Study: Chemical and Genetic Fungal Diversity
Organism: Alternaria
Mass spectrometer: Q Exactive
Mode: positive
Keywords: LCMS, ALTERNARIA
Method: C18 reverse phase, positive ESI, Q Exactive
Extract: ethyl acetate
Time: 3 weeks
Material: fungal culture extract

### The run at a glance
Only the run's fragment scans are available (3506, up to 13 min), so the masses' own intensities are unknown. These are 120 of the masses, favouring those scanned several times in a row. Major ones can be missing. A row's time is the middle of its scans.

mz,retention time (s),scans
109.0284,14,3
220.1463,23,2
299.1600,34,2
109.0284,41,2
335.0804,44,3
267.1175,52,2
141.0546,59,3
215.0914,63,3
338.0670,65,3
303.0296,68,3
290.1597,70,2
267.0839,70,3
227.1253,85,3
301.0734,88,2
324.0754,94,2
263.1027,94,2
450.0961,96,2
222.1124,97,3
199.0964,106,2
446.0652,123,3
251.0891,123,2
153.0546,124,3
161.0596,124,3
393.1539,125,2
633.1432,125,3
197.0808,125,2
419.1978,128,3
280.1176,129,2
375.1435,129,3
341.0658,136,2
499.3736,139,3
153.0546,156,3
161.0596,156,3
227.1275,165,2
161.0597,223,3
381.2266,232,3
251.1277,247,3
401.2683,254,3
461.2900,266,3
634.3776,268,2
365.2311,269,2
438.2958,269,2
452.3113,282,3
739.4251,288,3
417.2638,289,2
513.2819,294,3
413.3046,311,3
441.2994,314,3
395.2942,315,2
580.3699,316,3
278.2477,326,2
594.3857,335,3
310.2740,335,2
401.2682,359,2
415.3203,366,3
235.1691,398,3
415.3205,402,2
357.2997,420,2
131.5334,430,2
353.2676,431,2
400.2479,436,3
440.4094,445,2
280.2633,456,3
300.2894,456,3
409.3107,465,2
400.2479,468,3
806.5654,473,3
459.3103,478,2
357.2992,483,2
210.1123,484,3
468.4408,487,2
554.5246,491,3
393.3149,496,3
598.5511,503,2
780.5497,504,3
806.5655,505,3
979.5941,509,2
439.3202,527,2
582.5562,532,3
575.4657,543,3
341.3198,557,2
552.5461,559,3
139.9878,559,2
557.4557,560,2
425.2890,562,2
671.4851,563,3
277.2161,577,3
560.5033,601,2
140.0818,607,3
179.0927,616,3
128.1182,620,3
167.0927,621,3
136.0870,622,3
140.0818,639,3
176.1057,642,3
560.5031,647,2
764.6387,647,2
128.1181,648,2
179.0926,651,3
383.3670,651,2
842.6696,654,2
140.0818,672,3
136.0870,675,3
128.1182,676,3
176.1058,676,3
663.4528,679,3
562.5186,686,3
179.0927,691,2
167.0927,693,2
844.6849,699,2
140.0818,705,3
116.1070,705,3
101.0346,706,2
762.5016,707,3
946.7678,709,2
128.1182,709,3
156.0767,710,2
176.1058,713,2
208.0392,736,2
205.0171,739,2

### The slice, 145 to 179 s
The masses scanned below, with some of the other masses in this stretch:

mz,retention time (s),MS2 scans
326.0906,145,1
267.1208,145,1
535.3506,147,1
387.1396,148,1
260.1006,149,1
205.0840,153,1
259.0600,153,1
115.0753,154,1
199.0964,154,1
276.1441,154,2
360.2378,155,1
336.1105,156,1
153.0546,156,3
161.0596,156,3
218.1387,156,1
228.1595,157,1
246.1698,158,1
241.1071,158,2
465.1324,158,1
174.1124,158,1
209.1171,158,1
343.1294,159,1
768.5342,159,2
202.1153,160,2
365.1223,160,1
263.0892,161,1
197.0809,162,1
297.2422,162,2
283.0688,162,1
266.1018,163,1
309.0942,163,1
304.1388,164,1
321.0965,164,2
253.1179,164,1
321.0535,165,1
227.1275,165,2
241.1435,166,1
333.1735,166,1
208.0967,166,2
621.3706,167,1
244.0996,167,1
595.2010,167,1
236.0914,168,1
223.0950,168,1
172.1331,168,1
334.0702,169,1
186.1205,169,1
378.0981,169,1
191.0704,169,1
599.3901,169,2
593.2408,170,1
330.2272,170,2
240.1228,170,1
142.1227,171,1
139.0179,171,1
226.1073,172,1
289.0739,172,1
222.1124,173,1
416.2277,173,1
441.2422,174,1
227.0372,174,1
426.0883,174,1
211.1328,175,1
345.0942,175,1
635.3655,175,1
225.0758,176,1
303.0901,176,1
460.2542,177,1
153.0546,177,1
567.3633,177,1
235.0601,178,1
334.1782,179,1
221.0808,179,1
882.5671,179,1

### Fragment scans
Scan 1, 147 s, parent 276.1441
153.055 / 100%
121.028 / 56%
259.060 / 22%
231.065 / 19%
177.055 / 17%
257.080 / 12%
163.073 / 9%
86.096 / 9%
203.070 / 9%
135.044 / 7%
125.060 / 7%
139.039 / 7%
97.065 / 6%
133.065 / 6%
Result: Likely calcium adduct ion: CaC7H25N4O3Na+. Estimated probability 0.50.

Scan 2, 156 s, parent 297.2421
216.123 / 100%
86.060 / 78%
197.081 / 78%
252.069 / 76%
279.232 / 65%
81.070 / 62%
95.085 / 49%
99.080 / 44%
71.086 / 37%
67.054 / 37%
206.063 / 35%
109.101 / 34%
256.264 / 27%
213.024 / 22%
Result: Composition C18H33O3+; not identified further. Estimated probability 1.00.
Peak formulas, by exact mass:
  67.054 = C5H7+
  71.086 = C5H11+
  81.070 = C6H9+
  95.085 = C7H11+
  99.080 = C6H11O+
  109.101 = C8H13+
  279.232 = C18H31O2+ loss of H2O

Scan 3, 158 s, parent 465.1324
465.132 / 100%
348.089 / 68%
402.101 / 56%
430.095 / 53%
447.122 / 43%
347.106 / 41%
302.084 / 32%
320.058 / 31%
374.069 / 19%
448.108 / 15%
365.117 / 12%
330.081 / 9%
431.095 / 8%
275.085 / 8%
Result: Best ion formula, uncertain: C21H25N2O8S+. Estimated probability 0.54.
Peak formulas, by exact mass:
  275.085 = C14H15N2O2S+
  302.084 = C16H16NO3S+
  320.058 = C15H14NO5S+
  347.106 = C17H19N2O4S+
  348.089 = C17H18NO5S+
  365.117 = C17H21N2O5S+
  374.069 = C18H16NO6S+ loss of C3H9NO2
  402.101 = C20H20NO6S+ loss of CH5NO2
  430.095 = C21H20NO7S+ loss of H2O + NH3
  447.122 = C21H23N2O7S+ loss of H2O
  465.132 = C21H25N2O8S+ (precursor)

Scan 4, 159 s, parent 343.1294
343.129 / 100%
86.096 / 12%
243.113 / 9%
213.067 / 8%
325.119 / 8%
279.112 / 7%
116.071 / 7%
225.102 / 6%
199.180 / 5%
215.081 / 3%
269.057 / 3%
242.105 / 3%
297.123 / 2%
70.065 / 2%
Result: Best ion formula, uncertain: C18H19N2O5+. This scan alone may not settle the call. Estimated probability 0.73.
Peak formulas, by exact mass:
  70.065 = C4H8N+
  86.096 = C5H12N+
  116.071 = C5H10NO2+
  215.081 = C12H11N2O2+
  225.102 = C14H13N2O+
  242.105 = C14H14N2O2+•
  243.113 = C14H15N2O2+
  269.057 = C14H9N2O4+ loss of C4H10O
  279.112 = C17H15N2O2+ loss of CH2O2 + H2O
  297.123 = C17H17N2O3+ loss of CH2O2
  325.119 = C18H17N2O4+ loss of H2O
  343.129 = C18H19N2O5+ (precursor)

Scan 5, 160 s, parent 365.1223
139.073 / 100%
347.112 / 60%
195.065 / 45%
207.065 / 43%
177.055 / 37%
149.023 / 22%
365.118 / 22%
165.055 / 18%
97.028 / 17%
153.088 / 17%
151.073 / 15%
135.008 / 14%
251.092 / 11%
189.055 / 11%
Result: Best ion formula, uncertain: C18H21O8+. Estimated probability 0.77.
Peak formulas, by exact mass:
  97.028 = C5H5O2+
  149.023 = C8H5O3+
  165.055 = C9H9O3+
  177.055 = C10H9O3+
  189.055 = C11H9O3+
  195.065 = C10H11O4+
  207.065 = C11H11O4+
  251.092 = C13H15O5+
  347.112 = C18H19O7+ loss of H2O

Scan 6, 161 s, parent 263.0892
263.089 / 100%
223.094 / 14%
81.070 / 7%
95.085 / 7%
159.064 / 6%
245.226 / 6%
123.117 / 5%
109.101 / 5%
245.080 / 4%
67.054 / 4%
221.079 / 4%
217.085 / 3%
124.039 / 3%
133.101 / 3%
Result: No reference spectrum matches. No confident formula. Mass differences fit H2O to 245.080, C2H2O to 221.079, CH2O2 to 217.085. Low-mass fragments fit 133.101 C10H13+, 124.039 C6H6NO2+, 123.117 C9H15+, 109.101 C8H13+, 95.085 C7H11+, 81.070 C6H9+, 67.054 C5H7+.

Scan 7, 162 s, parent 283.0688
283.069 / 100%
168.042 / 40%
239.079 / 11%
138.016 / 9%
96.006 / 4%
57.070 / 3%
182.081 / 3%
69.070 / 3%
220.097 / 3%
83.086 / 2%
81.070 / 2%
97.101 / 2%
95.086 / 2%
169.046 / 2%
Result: Best ion formula, uncertain: C13H12N2NaO4+. Estimated probability 0.56.
Peak formulas, by exact mass:
  69.070 = C5H9+
  81.070 = C6H9+
  96.006 = C2H3NNaO2+
  138.016 = C4H5NNaO3+
  168.042 = C9H7NNaO+
  239.079 = C12H12N2NaO2+ loss of CO2
  283.069 = C13H12N2NaO4+ (precursor)

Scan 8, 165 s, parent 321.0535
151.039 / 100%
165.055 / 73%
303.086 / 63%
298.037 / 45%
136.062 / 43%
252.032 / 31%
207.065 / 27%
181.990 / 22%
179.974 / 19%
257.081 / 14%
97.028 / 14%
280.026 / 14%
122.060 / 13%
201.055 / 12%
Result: Likely calcium adduct ion: CaC10H18N2O5Cl+. Estimated probability 0.52.

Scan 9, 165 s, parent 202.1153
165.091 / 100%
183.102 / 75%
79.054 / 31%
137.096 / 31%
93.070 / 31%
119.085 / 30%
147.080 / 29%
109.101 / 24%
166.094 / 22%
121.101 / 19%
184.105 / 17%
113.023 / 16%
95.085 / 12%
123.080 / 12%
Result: Likely formula C10H16O4 ([M+H]+, ion C10H17O4+). What was isolated is the M+1 isotope of that ion. Estimated probability 0.88.

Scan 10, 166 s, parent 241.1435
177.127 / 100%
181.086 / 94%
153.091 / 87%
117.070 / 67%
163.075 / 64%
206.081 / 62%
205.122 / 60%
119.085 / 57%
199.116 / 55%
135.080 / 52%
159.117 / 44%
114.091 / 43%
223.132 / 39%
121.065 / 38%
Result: Likely formula C13H20O4 ([M+H]+, ion C13H21O4+). Estimated probability 0.89.
Peak formulas, by exact mass:
  117.070 = C9H9+
  119.085 = C9H11+
  121.065 = C8H9O+
  135.080 = C9H11O+
  153.091 = C9H13O2+ loss of C4H8O2
  159.117 = C12H15+
  163.075 = C10H11O2+
  177.127 = C12H17O+ loss of CH2O2 + H2O
  181.086 = C10H13O3+ loss of C3H8O
  205.122 = C13H17O2+ loss of 2 H2O
  223.132 = C13H19O3+ loss of H2O

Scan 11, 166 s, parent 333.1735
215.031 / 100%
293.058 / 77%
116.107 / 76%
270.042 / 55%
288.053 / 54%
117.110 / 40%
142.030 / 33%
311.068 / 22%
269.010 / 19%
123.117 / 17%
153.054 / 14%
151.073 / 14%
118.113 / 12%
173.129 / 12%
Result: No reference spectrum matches. No confident formula. Low-mass fragments fit 173.129 C8H17N2O2+, 123.117 C9H15+, 116.107 C6H14NO+.

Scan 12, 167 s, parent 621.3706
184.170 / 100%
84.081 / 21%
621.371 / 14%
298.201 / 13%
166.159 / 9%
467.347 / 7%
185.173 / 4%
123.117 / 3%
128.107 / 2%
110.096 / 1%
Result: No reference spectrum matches. Candidate ion formulas, none certain: C28H53N4O11+ 0.11. Low-mass fragments fit 166.159 C11H20N+, 84.081 C5H10N+. Possible markers: 84.081 (lysine or pipecolate immonium).

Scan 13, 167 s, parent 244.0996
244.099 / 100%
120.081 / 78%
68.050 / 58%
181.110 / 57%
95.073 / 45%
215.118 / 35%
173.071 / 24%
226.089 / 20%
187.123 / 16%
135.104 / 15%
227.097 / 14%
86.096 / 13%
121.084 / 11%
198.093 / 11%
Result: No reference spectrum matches. Candidate ion formulas, none certain: C11H18NO3S+ 0.83. Top candidate: [M+H]+ of C11H17NO3S. Under C11H18NO3S+: assigned product ions: 226.089 C11H16NO2S+, 120.081 C8H10N+, 86.096 C5H12N+, 68.050 C4H6N+. Mass differences fit H2O to 226.089.

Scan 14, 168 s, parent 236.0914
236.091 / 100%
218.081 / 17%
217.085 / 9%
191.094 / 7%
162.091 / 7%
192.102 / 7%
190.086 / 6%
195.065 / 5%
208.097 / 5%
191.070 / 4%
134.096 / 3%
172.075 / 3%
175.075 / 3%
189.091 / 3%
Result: Likely formula C12H13NO4 ([M+H]+, ion C12H14NO4+). Estimated probability 0.80.
Peak formulas, by exact mass:
  134.096 = C9H12N+
  162.091 = C10H12NO+ loss of C2H2O3
  172.075 = C11H10NO+ loss of CH2O2 + H2O
  175.075 = C11H11O2+ loss of CH3NO2
  190.086 = C11H12NO2+ loss of CH2O2
  191.070 = C11H11O3+ loss of CH3NO
  191.094 = C11H13NO2+•
  192.102 = C11H14NO2+ loss of CO2
  195.065 = C10H11O4+ loss of C2H3N
  208.097 = C11H14NO3+ loss of CO
  218.081 = C12H12NO3+ loss of H2O
  236.091 = C12H14NO4+ (precursor)

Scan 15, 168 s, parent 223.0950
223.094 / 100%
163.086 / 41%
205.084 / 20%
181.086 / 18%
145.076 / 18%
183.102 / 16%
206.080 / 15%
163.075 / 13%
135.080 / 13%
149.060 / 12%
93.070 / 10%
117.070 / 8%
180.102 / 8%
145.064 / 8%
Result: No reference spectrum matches. No confident formula. Mass differences fit H2O to 205.084, C2H2O to 181.086, C2H4O2 to 163.075. Low-mass fragments fit 145.076 C9H9N2+, 145.064 C10H9O+, 135.080 C9H11O+, 117.070 C9H9+, 93.070 C7H9+.

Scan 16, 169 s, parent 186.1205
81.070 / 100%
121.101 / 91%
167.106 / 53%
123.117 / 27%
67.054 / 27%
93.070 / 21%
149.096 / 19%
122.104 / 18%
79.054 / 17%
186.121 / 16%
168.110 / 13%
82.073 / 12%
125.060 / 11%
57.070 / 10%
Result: Likely formula C10H16O3 ([M+H]+, ion C10H17O3+). What was isolated is the M+1 isotope of that ion. Estimated probability 0.88.

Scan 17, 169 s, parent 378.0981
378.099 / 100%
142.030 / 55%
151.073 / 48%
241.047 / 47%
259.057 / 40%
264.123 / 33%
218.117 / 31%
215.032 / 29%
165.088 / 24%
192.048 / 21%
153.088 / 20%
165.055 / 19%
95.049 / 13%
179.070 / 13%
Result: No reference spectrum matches. Candidate ion formulas, none certain: C16H21NNaO6S+ 0.18. Low-mass fragments fit 95.049 C6H7O+.

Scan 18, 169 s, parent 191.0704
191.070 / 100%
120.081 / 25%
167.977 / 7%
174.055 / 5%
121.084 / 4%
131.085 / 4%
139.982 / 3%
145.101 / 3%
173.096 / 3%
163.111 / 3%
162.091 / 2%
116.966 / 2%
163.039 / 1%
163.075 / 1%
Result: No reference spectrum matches. No confident formula. Low-mass fragments fit 131.085 C10H11+.

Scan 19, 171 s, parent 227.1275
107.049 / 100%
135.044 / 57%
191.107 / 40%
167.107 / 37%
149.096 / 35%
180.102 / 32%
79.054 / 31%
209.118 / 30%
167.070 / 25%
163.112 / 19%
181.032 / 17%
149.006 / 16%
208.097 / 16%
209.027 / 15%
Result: Likely formula C12H18O4 ([M+H]+, ion C12H19O4+). Estimated probability 0.85.
Peak formulas, by exact mass:
  79.054 = C6H7+
  107.049 = C7H7O+
  149.096 = C10H13O+ loss of C2H6O3
  163.112 = C11H15O+ loss of CH2O2 + H2O
  167.070 = C9H11O3+ loss of C3H8O
  167.107 = C10H15O2+ loss of C2H4O2
  191.107 = C12H15O2+ loss of 2 H2O
  209.118 = C12H17O3+ loss of H2O

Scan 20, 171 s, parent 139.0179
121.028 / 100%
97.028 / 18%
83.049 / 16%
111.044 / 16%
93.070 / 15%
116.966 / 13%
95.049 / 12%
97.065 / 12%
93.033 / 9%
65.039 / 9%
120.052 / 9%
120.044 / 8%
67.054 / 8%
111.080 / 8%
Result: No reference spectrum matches. No confident formula. Low-mass fragments fit 65.039 C5H5+.

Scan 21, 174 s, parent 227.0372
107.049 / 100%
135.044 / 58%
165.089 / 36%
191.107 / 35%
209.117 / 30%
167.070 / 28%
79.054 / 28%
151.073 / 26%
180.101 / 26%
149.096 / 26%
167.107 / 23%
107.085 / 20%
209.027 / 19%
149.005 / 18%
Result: Best ion formula, uncertain: C10H11O4S+.

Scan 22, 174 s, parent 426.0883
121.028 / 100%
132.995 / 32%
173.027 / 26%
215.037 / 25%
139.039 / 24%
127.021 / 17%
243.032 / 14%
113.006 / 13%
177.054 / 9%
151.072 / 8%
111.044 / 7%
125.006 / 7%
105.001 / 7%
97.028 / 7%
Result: Likely formula C15H20O9S2 ([M+NH4]+, ion C15H24NO9S2+). Estimated probability 0.81.
Peak formulas, by exact mass:
  97.028 = C5H5O2+
  105.001 = C3H5O2S+
  111.044 = C6H7O2+
  113.006 = C5H5OS+
  121.028 = C7H5O2+
  125.006 = C6H5OS+
  127.021 = C6H7OS+
  132.995 = C4H5O3S+
  139.039 = C7H7O3+
  173.027 = C7H9O3S+
  177.054 = C10H9O3+
  215.037 = C9H11O4S+
  243.032 = C10H11O5S+

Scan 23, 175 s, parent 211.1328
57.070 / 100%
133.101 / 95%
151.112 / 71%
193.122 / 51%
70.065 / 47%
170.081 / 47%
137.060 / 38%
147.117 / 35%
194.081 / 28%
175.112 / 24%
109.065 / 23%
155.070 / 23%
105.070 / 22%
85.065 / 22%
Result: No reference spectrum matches. No confident formula. Mass differences fit H2O to 193.122, 2 H2O to 175.112, C2H4O2 to 151.112, CH2O2 + H2O to 147.117. Low-mass fragments fit 155.070 C8H11O3+, 151.112 C10H15O+, 147.117 C11H15+, 137.060 C8H9O2+, 133.101 C10H13+, 109.065 C7H9O+, 105.070 C8H9+, 85.065 C5H9O+, 57.070 C4H9+.

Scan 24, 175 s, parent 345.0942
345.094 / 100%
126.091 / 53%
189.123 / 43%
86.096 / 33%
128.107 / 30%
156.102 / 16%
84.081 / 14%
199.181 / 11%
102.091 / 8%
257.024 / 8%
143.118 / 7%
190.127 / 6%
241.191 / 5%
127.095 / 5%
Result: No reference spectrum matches. No confident formula. Low-mass fragments fit 156.102 C8H14NO2+, 143.118 C7H15N2O+, 128.107 C7H14NO+, 126.091 C7H12NO+, 102.091 C5H12NO+, 86.096 C5H12N+, 84.081 C5H10N+. Possible markers: 86.096 (leucine or isoleucine immonium), 84.081 (lysine or pipecolate immonium).

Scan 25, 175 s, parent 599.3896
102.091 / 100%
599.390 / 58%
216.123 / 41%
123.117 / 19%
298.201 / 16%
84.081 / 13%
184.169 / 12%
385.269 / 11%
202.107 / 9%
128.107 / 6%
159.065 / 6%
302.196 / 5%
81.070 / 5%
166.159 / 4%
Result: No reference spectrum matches. Candidate ion formulas, none certain: C31H55N2O9+ 0.65. Under C31H55N2O9+: assigned product ions: 385.269 C20H37N2O5+, 302.196 C15H28NO5+, 298.201 C16H28NO4+, 216.123 C10H18NO4+, 202.107 C9H16NO4+, 184.169 C11H22NO+, 159.065 C7H11O4+, 128.107 C7H14NO+, 123.117 C9H15+, 102.091 C5H12NO+, 84.081 C5H10N+, 81.070 C6H9+.

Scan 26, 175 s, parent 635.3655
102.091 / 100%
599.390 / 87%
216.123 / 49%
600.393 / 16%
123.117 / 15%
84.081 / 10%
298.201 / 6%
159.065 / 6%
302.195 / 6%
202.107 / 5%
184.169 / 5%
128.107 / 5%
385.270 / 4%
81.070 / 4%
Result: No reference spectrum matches. No confident formula. Mass differences fit HCl to 599.390. Low-mass fragments fit 159.065 C7H11O4+, 123.117 C9H15+, 102.091 C5H12NO+, 84.081 C5H10N+.

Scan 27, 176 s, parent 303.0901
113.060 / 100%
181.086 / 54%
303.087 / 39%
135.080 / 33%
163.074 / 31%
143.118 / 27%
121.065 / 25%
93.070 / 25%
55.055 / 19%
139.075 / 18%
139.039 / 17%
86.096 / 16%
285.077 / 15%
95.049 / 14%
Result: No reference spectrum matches. No confident formula. Low-mass fragments fit 139.039 C7H7O3+, 135.080 C9H11O+, 121.065 C8H9O+, 113.060 C6H9O2+, 95.049 C6H7O+, 93.070 C7H9+, 86.096 C5H12N+, 55.055 C4H7+. Possible markers: 86.096 (leucine or isoleucine immonium).

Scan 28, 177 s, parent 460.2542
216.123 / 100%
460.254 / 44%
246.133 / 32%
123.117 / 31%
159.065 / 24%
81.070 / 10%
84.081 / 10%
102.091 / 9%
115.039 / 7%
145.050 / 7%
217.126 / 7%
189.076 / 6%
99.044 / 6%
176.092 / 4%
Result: Best ion formula, uncertain: C22H38NO9+. Estimated probability 0.87.
Peak formulas, by exact mass:
  81.070 = C6H9+
  84.081 = C5H10N+
  99.044 = C5H7O2+
  102.091 = C5H12NO+
  115.039 = C5H7O3+
  123.117 = C9H15+
  145.050 = C6H9O4+
  159.065 = C7H11O4+
  176.092 = C7H14NO4+
  189.076 = C8H13O5+
  216.123 = C10H18NO4+
  246.133 = C11H20NO5+
  460.254 = C22H38NO9+ (precursor)

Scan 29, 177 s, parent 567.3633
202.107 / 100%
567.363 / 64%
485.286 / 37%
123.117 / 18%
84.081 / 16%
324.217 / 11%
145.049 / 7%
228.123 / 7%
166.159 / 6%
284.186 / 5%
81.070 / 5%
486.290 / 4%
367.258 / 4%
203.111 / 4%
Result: Likely formula C30H50N2O8 ([M+H]+, ion C30H51N2O8+). Estimated probability 0.89.
Peak formulas, by exact mass:
  81.070 = C6H9+
  84.081 = C5H10N+
  123.117 = C9H15+
  145.049 = C6H9O4+
  166.159 = C11H20N+
  202.107 = C9H16NO4+
  228.123 = C11H18NO4+
  284.186 = C15H26NO4+
  324.217 = C18H30NO4+
  485.286 = C24H41N2O8+ loss of C6H10
  567.363 = C30H51N2O8+ (precursor)

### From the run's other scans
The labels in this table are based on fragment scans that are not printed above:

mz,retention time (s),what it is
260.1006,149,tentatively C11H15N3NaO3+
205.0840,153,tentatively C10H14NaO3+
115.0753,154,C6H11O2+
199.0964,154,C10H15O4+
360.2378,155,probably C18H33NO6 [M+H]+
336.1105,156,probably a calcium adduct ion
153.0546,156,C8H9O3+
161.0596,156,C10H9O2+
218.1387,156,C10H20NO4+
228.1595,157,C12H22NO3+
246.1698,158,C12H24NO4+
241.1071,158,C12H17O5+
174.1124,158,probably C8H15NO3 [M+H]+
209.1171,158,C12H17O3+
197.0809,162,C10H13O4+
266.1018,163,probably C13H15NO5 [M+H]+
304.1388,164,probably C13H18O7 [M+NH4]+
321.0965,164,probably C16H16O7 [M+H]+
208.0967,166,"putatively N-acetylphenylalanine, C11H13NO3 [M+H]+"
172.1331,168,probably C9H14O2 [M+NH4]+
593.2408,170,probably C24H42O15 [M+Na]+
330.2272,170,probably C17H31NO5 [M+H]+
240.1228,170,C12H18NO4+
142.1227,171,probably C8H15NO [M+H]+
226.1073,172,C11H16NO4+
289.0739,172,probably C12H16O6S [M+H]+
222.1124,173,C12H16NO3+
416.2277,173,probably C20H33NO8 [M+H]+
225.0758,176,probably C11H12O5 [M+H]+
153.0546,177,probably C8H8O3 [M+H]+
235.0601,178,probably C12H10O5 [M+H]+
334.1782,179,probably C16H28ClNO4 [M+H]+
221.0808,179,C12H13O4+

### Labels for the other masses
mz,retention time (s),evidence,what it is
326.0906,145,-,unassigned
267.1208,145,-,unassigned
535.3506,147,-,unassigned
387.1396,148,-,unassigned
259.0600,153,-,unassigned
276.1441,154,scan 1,probably a calcium adduct ion
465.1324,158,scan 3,tentatively C21H25N2O8S+
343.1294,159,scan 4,tentatively C18H19N2O5+
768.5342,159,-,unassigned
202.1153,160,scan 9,perhaps an isotope peak of C10H17O4+
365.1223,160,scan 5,tentatively C18H21O8+
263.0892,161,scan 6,unassigned
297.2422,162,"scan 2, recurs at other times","C18H33O3+ (perhaps background, or a peak's tail)"
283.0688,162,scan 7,tentatively C13H12N2NaO4+
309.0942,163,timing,probably [M+Na]+ of the molecule that gives 304.1388 (C13H18O7)
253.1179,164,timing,probably [M+NH4]+ of the molecule that gives 236.0914 (C12H13NO4)
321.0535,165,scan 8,probably a calcium adduct ion
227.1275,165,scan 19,probably C12H18O4 [M+H]+
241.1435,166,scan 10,probably C13H20O4 [M+H]+
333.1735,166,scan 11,unassigned
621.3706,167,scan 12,unassigned
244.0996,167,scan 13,unassigned
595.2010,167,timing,probably [2M+Na]+ of the molecule that gives 304.1388 (C13H18O7)
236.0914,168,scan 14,probably C12H13NO4 [M+H]+
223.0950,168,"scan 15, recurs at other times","unassigned (perhaps background, or a peak's tail)"
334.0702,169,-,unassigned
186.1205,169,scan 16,perhaps an isotope peak of C10H17O3+
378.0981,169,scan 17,unassigned
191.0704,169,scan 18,unassigned
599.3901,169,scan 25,unassigned
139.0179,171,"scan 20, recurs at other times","unassigned (perhaps background, or a peak's tail)"
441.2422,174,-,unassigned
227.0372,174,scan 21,tentatively C10H11O4S+
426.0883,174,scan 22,probably C15H20O9S2 [M+NH4]+
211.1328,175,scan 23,unassigned
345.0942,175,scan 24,unassigned
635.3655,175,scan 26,unassigned
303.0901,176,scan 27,unassigned
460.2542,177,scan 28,tentatively C22H38NO9+
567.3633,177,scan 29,probably C30H50N2O8 [M+H]+
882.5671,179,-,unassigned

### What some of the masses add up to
- At 164 s, 3 masses probably come from one molecule, C13H18O7: 304.1388 [M+NH4]+, 309.0942 [M+Na]+ and 595.2010 [2M+Na]+.
- At 168 s, 2 masses probably come from one molecule, C12H13NO4: 236.0914 [M+H]+ and 253.1179 [M+NH4]+.